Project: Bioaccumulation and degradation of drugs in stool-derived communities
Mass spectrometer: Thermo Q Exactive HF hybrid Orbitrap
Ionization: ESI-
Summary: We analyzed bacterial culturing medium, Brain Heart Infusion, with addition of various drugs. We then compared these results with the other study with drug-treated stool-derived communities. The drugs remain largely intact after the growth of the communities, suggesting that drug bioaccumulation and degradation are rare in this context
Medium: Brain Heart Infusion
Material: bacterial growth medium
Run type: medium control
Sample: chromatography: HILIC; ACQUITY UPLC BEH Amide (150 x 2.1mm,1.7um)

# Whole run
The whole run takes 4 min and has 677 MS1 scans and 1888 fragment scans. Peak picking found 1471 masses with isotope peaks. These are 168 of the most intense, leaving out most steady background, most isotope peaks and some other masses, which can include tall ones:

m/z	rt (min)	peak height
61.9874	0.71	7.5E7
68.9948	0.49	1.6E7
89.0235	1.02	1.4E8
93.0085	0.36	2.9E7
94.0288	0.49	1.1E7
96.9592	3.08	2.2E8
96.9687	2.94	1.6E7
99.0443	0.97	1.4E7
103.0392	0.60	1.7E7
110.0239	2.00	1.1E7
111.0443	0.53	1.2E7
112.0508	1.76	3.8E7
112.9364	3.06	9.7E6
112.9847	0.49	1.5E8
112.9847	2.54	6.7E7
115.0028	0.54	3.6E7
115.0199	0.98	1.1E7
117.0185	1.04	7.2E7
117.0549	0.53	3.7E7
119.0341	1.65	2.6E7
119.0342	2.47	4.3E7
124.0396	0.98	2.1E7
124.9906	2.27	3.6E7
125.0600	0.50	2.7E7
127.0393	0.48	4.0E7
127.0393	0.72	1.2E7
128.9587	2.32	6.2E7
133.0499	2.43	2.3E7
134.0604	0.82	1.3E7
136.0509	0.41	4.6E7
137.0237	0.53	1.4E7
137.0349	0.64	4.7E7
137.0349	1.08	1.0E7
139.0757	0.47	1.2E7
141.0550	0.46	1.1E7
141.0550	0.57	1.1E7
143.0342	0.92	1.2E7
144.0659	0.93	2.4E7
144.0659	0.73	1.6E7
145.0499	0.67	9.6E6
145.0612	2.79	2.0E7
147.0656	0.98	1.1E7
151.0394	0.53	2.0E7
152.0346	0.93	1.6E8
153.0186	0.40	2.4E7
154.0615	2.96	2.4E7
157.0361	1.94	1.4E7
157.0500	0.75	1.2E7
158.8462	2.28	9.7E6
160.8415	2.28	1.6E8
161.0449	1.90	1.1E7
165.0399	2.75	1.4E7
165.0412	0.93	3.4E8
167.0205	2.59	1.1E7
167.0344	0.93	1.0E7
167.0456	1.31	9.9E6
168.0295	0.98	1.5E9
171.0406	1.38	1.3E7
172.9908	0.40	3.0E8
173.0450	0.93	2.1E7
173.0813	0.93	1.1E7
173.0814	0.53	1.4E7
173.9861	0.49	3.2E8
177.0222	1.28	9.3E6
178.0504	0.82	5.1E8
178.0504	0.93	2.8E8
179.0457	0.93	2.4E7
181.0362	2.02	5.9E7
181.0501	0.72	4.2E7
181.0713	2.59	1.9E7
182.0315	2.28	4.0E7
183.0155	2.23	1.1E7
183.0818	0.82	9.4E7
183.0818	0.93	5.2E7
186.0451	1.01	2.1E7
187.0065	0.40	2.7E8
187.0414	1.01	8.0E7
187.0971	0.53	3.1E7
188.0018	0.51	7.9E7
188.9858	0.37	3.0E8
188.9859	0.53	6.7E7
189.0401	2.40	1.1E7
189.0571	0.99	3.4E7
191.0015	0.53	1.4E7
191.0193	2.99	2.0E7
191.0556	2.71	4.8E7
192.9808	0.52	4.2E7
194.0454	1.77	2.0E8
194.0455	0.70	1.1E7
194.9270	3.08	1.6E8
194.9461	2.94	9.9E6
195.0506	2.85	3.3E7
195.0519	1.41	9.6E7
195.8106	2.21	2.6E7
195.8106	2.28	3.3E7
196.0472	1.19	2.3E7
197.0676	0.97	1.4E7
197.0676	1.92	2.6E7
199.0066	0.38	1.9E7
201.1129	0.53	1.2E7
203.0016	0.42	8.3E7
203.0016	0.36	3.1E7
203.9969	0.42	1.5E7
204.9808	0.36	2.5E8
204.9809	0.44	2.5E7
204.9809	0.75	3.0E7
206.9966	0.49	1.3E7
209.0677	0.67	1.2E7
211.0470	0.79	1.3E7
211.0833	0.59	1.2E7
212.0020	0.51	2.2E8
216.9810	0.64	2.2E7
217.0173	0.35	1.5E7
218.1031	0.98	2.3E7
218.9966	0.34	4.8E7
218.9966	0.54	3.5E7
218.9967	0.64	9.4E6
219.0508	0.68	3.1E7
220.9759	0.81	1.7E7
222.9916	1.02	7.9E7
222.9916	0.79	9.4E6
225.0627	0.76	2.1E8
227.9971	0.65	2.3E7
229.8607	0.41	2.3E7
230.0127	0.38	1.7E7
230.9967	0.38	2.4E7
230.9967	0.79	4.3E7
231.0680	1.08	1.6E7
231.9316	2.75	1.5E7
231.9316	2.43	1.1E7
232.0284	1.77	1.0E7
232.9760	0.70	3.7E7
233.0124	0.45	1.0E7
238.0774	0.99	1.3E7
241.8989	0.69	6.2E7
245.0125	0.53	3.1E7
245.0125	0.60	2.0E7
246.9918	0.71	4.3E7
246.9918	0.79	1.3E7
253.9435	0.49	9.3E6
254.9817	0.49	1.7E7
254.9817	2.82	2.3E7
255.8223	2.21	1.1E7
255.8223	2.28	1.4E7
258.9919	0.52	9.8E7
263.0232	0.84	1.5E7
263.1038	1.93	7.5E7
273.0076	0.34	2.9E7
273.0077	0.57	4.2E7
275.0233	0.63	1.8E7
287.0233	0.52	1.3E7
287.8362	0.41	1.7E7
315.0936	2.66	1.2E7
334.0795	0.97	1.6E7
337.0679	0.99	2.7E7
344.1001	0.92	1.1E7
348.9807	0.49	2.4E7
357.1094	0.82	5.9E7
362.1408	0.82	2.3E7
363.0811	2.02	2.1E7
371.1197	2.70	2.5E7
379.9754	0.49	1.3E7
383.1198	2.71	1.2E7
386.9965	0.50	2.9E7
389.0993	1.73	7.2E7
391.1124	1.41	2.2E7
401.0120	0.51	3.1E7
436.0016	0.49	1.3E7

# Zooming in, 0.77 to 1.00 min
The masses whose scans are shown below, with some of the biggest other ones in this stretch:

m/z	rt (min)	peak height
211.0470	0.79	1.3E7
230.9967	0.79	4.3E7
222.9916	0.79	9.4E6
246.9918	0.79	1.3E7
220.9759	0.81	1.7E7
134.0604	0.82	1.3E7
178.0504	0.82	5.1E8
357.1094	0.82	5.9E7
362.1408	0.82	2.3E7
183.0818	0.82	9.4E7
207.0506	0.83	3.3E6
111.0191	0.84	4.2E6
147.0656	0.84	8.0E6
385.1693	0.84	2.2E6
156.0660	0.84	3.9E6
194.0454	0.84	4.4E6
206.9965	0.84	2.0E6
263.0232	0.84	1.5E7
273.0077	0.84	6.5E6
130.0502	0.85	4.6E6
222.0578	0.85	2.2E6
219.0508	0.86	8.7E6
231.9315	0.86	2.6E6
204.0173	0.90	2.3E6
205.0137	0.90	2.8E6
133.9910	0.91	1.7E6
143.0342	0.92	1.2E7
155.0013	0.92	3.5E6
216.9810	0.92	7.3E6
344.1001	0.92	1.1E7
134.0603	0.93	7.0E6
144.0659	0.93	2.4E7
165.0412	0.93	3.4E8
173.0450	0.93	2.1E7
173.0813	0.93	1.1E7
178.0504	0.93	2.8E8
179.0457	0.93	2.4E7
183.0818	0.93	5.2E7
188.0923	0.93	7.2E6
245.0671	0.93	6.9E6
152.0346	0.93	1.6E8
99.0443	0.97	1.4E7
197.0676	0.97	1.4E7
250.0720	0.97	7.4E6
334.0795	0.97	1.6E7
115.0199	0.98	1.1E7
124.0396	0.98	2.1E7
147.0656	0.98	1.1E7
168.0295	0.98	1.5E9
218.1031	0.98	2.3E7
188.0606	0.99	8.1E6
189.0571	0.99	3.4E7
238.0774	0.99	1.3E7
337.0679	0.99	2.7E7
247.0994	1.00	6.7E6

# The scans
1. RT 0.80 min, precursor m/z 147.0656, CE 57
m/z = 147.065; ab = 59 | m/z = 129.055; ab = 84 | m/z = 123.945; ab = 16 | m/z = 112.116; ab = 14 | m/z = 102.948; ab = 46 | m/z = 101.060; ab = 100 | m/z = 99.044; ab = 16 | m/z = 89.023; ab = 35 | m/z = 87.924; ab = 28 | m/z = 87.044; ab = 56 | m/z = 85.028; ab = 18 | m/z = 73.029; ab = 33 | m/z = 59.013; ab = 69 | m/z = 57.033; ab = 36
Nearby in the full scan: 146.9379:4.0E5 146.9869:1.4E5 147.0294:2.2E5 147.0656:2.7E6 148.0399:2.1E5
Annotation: The ion is C6H11O4-.
Fragment ions:
- m/z 57.033 C3H5O- (C3H6O3 lost)
- m/z 59.013 C2H3O2- (C4H8O2 lost)
- m/z 73.029 C3H5O2- (C3H6O2 lost)
- m/z 85.028 C4H5O2- (C2H6O2 lost)
- m/z 87.044 C4H7O2- (C2H4O2 lost)
- m/z 89.023 C3H5O3- (C3H6O lost)
- m/z 99.044 C5H7O2- (CH4O2 lost)
- m/z 101.060 C5H9O2- (CH2O2 lost)
- m/z 129.055 C6H9O3- (H2O lost)
- m/z 147.065 C6H11O4- (precursor)

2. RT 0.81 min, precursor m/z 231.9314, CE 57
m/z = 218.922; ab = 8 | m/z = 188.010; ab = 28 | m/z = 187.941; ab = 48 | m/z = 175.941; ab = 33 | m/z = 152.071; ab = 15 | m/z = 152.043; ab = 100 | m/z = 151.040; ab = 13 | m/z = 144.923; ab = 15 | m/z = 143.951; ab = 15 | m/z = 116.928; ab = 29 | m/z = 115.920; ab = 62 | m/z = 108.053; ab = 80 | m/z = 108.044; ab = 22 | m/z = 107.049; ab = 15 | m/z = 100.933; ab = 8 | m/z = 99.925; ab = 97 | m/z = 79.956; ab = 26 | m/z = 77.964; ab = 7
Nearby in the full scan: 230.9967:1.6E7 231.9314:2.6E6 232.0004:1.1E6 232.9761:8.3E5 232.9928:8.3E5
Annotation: Likely inorganic or metal-containing ion. A better scan would help confirm this.

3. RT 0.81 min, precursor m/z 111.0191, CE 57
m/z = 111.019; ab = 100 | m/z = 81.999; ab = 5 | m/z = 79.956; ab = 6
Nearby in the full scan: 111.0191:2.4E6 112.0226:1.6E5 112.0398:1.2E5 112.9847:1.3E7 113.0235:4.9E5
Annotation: Tentative composition C4H3N2O2-. A better scan would help confirm this.

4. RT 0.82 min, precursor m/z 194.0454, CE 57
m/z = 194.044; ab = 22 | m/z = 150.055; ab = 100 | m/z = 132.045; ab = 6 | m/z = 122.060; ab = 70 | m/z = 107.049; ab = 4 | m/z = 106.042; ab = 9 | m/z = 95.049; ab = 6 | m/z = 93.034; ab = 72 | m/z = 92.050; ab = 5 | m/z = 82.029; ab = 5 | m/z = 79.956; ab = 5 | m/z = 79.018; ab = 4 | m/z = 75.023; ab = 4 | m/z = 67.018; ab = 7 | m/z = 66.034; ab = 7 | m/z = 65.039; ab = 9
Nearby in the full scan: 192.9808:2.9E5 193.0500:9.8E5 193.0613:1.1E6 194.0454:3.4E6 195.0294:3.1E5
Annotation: The ion is C9H8NO4-.
Fragment ions:
- m/z 65.039 C5H5-
- m/z 66.034 C4H4N-
- m/z 67.018 C4H3O-
- m/z 79.018 C5H3O-
- m/z 82.029 C4H4NO-
- m/z 92.050 C6H6N-
- m/z 93.034 C6H5O-
- m/z 95.049 C6H7O- (C3HNO3 lost)
- m/z 107.049 C7H7O- (C2HNO3 lost)
- m/z 122.060 C7H8NO- (C2O3 lost)
- m/z 132.045 C8H6NO- (CH2O3 lost)
- m/z 150.055 C8H8NO2- (CO2 lost)
- m/z 194.044 C9H8NO4- (precursor)

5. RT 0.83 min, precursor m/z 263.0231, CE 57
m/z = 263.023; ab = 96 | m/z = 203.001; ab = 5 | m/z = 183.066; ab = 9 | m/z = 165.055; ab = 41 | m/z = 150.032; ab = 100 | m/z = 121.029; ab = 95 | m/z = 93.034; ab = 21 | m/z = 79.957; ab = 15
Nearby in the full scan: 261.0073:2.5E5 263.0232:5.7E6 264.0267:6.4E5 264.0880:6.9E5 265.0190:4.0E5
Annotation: Likely formula C9H12O7S ([M-H]-, ion C9H11O7S-).
Fragment ions:
- m/z 93.034 C6H5O-
- m/z 121.029 C7H5O2-
- m/z 165.055 C9H9O3- (H2O4S lost)
- m/z 183.066 C9H11O4- (SO3 lost)
- m/z 203.001 C7H7O5S- (C2H4O2 lost)
- m/z 263.023 C9H11O7S- (precursor)
Structure candidates for C9H12O7S [M-H]-, most likely first:
- COc1cc(C(O)COS(=O)(=O)O)ccc1O (in silico), p=0.16
- 3-methoxy-4-hydroxyphenylglycol sulfate, COc1cc(C(CO)OS(=O)(=O)O)ccc1O, p=0.12
- COc1cc(C(O)CO)ccc1OS(=O)(=O)O, p=0.11
- none of these, p=0.61

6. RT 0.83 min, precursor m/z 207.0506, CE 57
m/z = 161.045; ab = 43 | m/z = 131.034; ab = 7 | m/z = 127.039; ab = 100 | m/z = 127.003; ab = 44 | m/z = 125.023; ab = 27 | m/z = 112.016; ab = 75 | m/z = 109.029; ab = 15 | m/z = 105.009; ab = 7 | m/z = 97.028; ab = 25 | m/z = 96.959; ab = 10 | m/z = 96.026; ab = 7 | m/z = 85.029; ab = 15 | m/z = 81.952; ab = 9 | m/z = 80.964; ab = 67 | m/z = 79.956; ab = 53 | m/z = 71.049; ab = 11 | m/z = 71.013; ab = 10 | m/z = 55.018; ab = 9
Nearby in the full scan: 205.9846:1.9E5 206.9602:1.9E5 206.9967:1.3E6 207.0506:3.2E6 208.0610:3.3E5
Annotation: The ion is C7H11O7-.
Fragment ions:
- m/z 55.018 C3H3O-
- m/z 71.013 C3H3O2-
- m/z 71.049 C4H7O-
- m/z 85.029 C4H5O2-
- m/z 97.028 C5H5O2-
- m/z 109.029 C6H5O2-
- m/z 125.023 C6H5O3-
- m/z 127.003 C5H3O4-
- m/z 127.039 C6H7O3- (CH4O4 lost)
- m/z 131.034 C5H7O4- (C2H4O3 lost)
- m/z 161.045 C6H9O5- (CH2O2 lost)

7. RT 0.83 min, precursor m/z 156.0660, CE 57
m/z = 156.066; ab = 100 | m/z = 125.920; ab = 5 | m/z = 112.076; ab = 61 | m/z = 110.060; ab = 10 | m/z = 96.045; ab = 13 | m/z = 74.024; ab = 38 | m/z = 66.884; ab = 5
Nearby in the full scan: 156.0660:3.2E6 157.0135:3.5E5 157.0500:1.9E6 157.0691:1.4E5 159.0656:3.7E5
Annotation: The ion is C7H10NO3-.
Fragment ions:
- m/z 74.024 C2H4NO2- (C5H6O lost)
- m/z 96.045 C5H6NO- (C2H4O2 lost)
- m/z 110.060 C6H8NO- (CH2O2 lost)
- m/z 112.076 C6H10NO- (CO2 lost)
- m/z 156.066 C7H10NO3- (precursor)

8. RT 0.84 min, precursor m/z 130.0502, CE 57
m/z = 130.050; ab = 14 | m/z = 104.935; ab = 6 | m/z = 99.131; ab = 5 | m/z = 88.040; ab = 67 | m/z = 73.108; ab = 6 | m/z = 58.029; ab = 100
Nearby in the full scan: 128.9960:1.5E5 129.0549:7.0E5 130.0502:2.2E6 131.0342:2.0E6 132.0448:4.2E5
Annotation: Likely formula C5H9NO3 ([M-H]-, ion C5H8NO3-). Class: Carboxylic acids and derivatives.
Fragment ions:
- m/z 58.029 C2H4NO- (C3H4O2 lost)
- m/z 88.040 C3H6NO2- (C2H2O lost)
- m/z 130.050 C5H8NO3- (precursor)
Structure candidates for C5H9NO3 [M-H]-, most likely first:
- N-acetylalanine, CC(=O)NC(C)C(=O)O, p=0.44
- N-Acetyl-beta-alanine, CC(=O)NCCC(=O)O, p=0.24
- none of these, p=0.32

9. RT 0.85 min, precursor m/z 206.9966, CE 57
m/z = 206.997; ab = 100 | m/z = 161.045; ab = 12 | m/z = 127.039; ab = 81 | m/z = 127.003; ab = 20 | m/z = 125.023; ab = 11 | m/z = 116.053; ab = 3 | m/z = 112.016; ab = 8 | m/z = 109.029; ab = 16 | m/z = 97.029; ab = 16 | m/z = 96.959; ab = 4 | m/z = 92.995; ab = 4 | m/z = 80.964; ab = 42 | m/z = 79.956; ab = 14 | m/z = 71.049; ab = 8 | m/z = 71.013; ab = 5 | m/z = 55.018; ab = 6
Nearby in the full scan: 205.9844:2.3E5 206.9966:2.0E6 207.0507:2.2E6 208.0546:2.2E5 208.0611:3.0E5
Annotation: Tentatively furaneol sulfate, CC1=C(OS(=O)(=O)O)C(=O)C(C)O1 (C6H8O6S, [M-H]-). The spectrum may be mixed.
Fragment ions:
- m/z 55.018 C3H3O-
- m/z 71.013 C3H3O2-
- m/z 71.049 C4H7O-
- m/z 80.964 HO3S-
- m/z 96.959 HO4S-
- m/z 97.029 C5H5O2-
- m/z 109.029 C6H5O2- (H2O4S lost)
- m/z 125.023 C6H5O3- (H2O3S lost)
- m/z 127.003 C5H3O4- (CH4O2S lost)
- m/z 127.039 C6H7O3- (SO3 lost)
- m/z 206.997 C6H7O6S- (precursor)
Structure candidates for C6H8O6S [M-H]-, most likely first:
- furaneol sulfate, CC1=C(OS(=O)(=O)O)C(=O)C(C)O1, p=0.70
- 4.5-Dimethyl-3-hydroxy-2,5-dihydrofuran-2-one sulfate, CC1=C(OS(=O)(=O)O)C(=O)OC1C, p=0.04
- none of these, p=0.26

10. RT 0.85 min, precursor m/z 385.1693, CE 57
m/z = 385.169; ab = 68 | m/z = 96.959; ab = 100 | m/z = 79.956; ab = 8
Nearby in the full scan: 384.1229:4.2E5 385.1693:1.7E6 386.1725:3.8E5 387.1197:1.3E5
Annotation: Candidate ion formulas, none certain: C19H29O6S-, score 0.17.

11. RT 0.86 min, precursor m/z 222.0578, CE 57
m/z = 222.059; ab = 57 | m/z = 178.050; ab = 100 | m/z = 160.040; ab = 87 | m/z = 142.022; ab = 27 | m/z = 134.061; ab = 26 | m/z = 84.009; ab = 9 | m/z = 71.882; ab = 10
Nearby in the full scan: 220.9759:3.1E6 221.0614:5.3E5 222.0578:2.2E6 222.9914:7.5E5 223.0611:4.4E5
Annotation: Candidate ion formulas, none certain: C11H9FNO3-, score 0.22.

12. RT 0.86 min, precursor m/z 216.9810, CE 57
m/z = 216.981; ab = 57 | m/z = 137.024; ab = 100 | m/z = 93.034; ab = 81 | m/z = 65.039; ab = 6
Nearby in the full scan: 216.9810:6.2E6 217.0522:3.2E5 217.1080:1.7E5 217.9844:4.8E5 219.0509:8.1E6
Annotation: Tentative composition C7H5O6S-.
Fragment ions:
- m/z 65.039 C5H5-
- m/z 93.034 C6H5O-
- m/z 137.024 C7H5O3- (SO3 lost)
- m/z 216.981 C7H5O6S- (precursor)
Structure candidates for C7H6O6S [M-H]-, most likely first:
- 4-Hydroxybenzoic acid sulfate, O=C(O)c1ccc(OS(=O)(=O)O)cc1, p=0.11
- 3-Hydroxybenzoic acid sulfate, O=C(O)c1cccc(OS(=O)(=O)O)c1, p=0.10
- none of these, p=0.79

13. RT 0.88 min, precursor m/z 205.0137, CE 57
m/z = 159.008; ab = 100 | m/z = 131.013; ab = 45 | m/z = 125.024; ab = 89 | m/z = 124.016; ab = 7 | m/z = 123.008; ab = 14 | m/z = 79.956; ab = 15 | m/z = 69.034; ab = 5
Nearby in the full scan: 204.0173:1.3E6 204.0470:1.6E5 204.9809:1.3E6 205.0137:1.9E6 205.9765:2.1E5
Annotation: Tentative composition C10H5O5-.

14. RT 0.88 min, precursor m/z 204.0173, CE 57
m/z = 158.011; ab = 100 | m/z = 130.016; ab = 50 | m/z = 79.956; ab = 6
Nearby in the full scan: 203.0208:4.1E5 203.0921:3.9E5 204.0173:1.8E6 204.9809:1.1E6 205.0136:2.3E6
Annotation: Losses from the precursor: CH2O2 to 158.011, C2H2O3 to 130.016. Candidate ion formulas, none certain: C6H7ClN3O3-, score 0.47.

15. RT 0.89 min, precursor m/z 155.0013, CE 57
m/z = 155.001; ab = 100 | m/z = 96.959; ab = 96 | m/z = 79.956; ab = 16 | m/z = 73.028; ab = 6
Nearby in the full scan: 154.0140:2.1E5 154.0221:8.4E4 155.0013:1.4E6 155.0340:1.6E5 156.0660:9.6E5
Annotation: Likely formula C3H8O5S ([M-H]-, ion C3H7O5S-).
Fragment ions:
- m/z 73.028 C3H5O2- (H2O3S lost)
- m/z 96.959 HO4S- (C3H6O lost)
- m/z 155.001 C3H7O5S- (precursor)
Structure candidates for C3H8O5S [M-H]-, most likely first:
- LLQ, O=S(=O)(O)CC(O)CO, p=0.16
- dimethoxymethanesulfonic acid, COC(OC)S(=O)(=O)O, p=0.07
- 1-methoxyethyl hydrogen sulfate, COC(C)OS(=O)(=O)O, p=0.04
- ethoxymethyl hydrogen sulfate, CCOCOS(=O)(=O)O, p=0.04
- none of these, p=0.69

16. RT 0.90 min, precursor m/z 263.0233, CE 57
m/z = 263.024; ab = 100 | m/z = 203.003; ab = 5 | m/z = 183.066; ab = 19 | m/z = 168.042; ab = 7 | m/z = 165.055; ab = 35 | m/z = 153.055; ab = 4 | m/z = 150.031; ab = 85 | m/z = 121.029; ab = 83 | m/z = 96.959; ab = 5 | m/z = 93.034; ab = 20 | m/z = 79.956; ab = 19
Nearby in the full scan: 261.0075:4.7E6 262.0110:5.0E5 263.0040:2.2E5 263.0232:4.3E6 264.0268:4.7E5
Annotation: Likely formula C9H12O7S ([M-H]-, ion C9H11O7S-).
Fragment ions:
- m/z 93.034 C6H5O-
- m/z 96.959 HO4S-
- m/z 121.029 C7H5O2-
- m/z 153.055 C8H9O3-
- m/z 165.055 C9H9O3- (H2O4S lost)
- m/z 183.066 C9H11O4- (SO3 lost)
- m/z 263.024 C9H11O7S- (precursor)
Structure candidates for C9H12O7S [M-H]-, most likely first:
- COc1cc(C(O)COS(=O)(=O)O)ccc1O (in silico), p=0.14
- 3-methoxy-4-hydroxyphenylglycol sulfate, COc1cc(C(CO)OS(=O)(=O)O)ccc1O, p=0.13
- COc1cc(C(O)CO)ccc1OS(=O)(=O)O, p=0.11
- none of these, p=0.62

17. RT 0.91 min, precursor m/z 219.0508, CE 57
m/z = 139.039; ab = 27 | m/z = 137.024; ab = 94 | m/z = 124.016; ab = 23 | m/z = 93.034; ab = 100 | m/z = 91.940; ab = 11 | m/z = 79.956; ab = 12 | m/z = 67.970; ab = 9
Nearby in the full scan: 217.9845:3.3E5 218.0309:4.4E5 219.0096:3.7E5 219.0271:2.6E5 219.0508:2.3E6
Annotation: Tentative composition C8H11O7-. Another ion of the same compound would help confirm this.
Fragment ions:
- m/z 93.034 C6H5O-
- m/z 137.024 C7H5O3-
- m/z 139.039 C7H7O3- (CH4O4 lost)

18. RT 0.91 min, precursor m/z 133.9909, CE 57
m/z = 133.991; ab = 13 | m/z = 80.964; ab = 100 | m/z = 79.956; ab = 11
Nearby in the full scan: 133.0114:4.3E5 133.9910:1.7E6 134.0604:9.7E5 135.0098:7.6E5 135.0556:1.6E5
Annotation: [M-H]- of C3H5NO3S, probably 2-cyanoethanesulfonic acid, N#CCCS(=O)(=O)O.
Fragment ions:
- m/z 80.964 HO3S- (C3H3N lost)
- m/z 133.991 C3H4NO3S- (precursor)
Structure candidates for C3H5NO3S [M-H]-, most likely first:
- 2-cyanoethanesulfonic acid, N#CCCS(=O)(=O)O, p=0.78
- none of these, p=0.22

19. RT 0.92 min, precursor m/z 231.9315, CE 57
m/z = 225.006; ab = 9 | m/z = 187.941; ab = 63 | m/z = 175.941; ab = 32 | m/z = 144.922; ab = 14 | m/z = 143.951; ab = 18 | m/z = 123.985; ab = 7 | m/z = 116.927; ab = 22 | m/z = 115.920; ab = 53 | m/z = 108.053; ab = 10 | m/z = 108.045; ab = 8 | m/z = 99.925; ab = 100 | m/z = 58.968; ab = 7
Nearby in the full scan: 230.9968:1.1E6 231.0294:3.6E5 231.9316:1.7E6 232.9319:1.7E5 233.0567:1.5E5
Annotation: Likely inorganic or metal-containing ion.

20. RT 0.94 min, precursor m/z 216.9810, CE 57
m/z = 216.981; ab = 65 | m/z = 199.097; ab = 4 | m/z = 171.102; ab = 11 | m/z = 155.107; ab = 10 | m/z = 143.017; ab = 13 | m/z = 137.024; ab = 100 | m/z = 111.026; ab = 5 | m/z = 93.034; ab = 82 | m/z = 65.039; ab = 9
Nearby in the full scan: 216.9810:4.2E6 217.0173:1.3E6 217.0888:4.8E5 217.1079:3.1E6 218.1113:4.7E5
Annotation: Tentative composition C7H5O6S-. The spectrum may be mixed.
Fragment ions:
- m/z 65.039 C5H5-
- m/z 93.034 C6H5O-
- m/z 137.024 C7H5O3- (SO3 lost)
- m/z 216.981 C7H5O6S- (precursor)
Structure candidates for C7H6O6S [M-H]-, most likely first:
- 4-Hydroxybenzoic acid sulfate, O=C(O)c1ccc(OS(=O)(=O)O)cc1, p=0.11
- 3-Hydroxybenzoic acid sulfate, O=C(O)c1cccc(OS(=O)(=O)O)c1, p=0.10
- none of these, p=0.79

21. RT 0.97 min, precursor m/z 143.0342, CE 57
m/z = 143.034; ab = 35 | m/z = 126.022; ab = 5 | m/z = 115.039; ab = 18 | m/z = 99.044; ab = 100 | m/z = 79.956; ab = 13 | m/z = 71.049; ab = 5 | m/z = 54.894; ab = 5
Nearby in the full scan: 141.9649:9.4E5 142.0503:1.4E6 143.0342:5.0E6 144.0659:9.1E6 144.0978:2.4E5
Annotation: Likely formula C6H8O4 ([M-H]-, ion C6H7O4-).
Fragment ions:
- m/z 71.049 C4H7O- (C2O3 lost)
- m/z 99.044 C5H7O2- (CO2 lost)
- m/z 115.039 C5H7O3- (CO lost)
- m/z 143.034 C6H7O4- (precursor)
Structure candidates for C6H8O4 [M-H]-, most likely first:
- Lactide, CC1OC(=O)C(C)OC1=O, p=0.23
- none of these, p=0.77

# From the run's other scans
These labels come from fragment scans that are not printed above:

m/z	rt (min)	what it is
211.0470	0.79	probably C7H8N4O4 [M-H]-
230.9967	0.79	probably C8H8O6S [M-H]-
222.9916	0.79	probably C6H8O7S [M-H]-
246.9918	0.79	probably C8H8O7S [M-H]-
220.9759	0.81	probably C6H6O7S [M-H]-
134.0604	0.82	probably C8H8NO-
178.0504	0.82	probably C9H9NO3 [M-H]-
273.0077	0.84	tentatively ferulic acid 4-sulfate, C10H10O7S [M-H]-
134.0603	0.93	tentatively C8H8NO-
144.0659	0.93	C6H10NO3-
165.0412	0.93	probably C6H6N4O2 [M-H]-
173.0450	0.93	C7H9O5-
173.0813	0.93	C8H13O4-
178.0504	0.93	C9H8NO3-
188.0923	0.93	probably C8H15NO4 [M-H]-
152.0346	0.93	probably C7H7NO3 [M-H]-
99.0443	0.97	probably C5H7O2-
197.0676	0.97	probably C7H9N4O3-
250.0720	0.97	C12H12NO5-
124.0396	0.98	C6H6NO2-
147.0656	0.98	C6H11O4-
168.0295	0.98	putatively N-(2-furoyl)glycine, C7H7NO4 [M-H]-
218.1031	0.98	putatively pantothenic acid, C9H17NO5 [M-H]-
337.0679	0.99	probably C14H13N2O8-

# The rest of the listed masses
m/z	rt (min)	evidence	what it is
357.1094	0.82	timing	probably [2M-H]- of the molecule that gives 178.0504 (C9H9NO3)
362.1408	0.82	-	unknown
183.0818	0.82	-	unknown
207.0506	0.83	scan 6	C7H11O7-
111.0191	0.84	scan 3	tentatively C4H3N2O2-
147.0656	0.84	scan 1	C6H11O4-
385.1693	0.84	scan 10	unknown
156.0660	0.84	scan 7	C7H10NO3-
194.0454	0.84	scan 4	C9H8NO4-
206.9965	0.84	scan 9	tentatively furaneol sulfate, C6H8O6S [M-H]- (the spectrum may be mixed)
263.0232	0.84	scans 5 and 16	probably C9H12O7S [M-H]-
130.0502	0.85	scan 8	probably C5H9NO3 [M-H]-
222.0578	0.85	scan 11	unknown
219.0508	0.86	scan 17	tentatively C8H11O7-
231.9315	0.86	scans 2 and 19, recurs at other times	probably an inorganic or metal-containing ion (perhaps background, or a peak's tail)
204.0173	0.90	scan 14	unknown
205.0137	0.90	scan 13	tentatively C10H5O5-
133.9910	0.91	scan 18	likely 2-cyanoethanesulfonic acid, C3H5NO3S [M-H]-
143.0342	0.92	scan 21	probably C6H8O4 [M-H]-
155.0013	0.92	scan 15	probably C3H8O5S [M-H]-
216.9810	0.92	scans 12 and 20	tentatively C7H5O6S-
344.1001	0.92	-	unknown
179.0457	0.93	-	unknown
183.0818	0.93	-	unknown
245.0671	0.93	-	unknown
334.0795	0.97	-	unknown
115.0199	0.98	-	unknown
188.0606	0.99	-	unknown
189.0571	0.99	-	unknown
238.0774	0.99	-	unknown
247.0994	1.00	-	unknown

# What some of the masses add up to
- At 0.82 min, 2 masses probably come from one molecule, C9H9NO3: 178.0504 [M-H]- and 357.1094 [2M-H]-.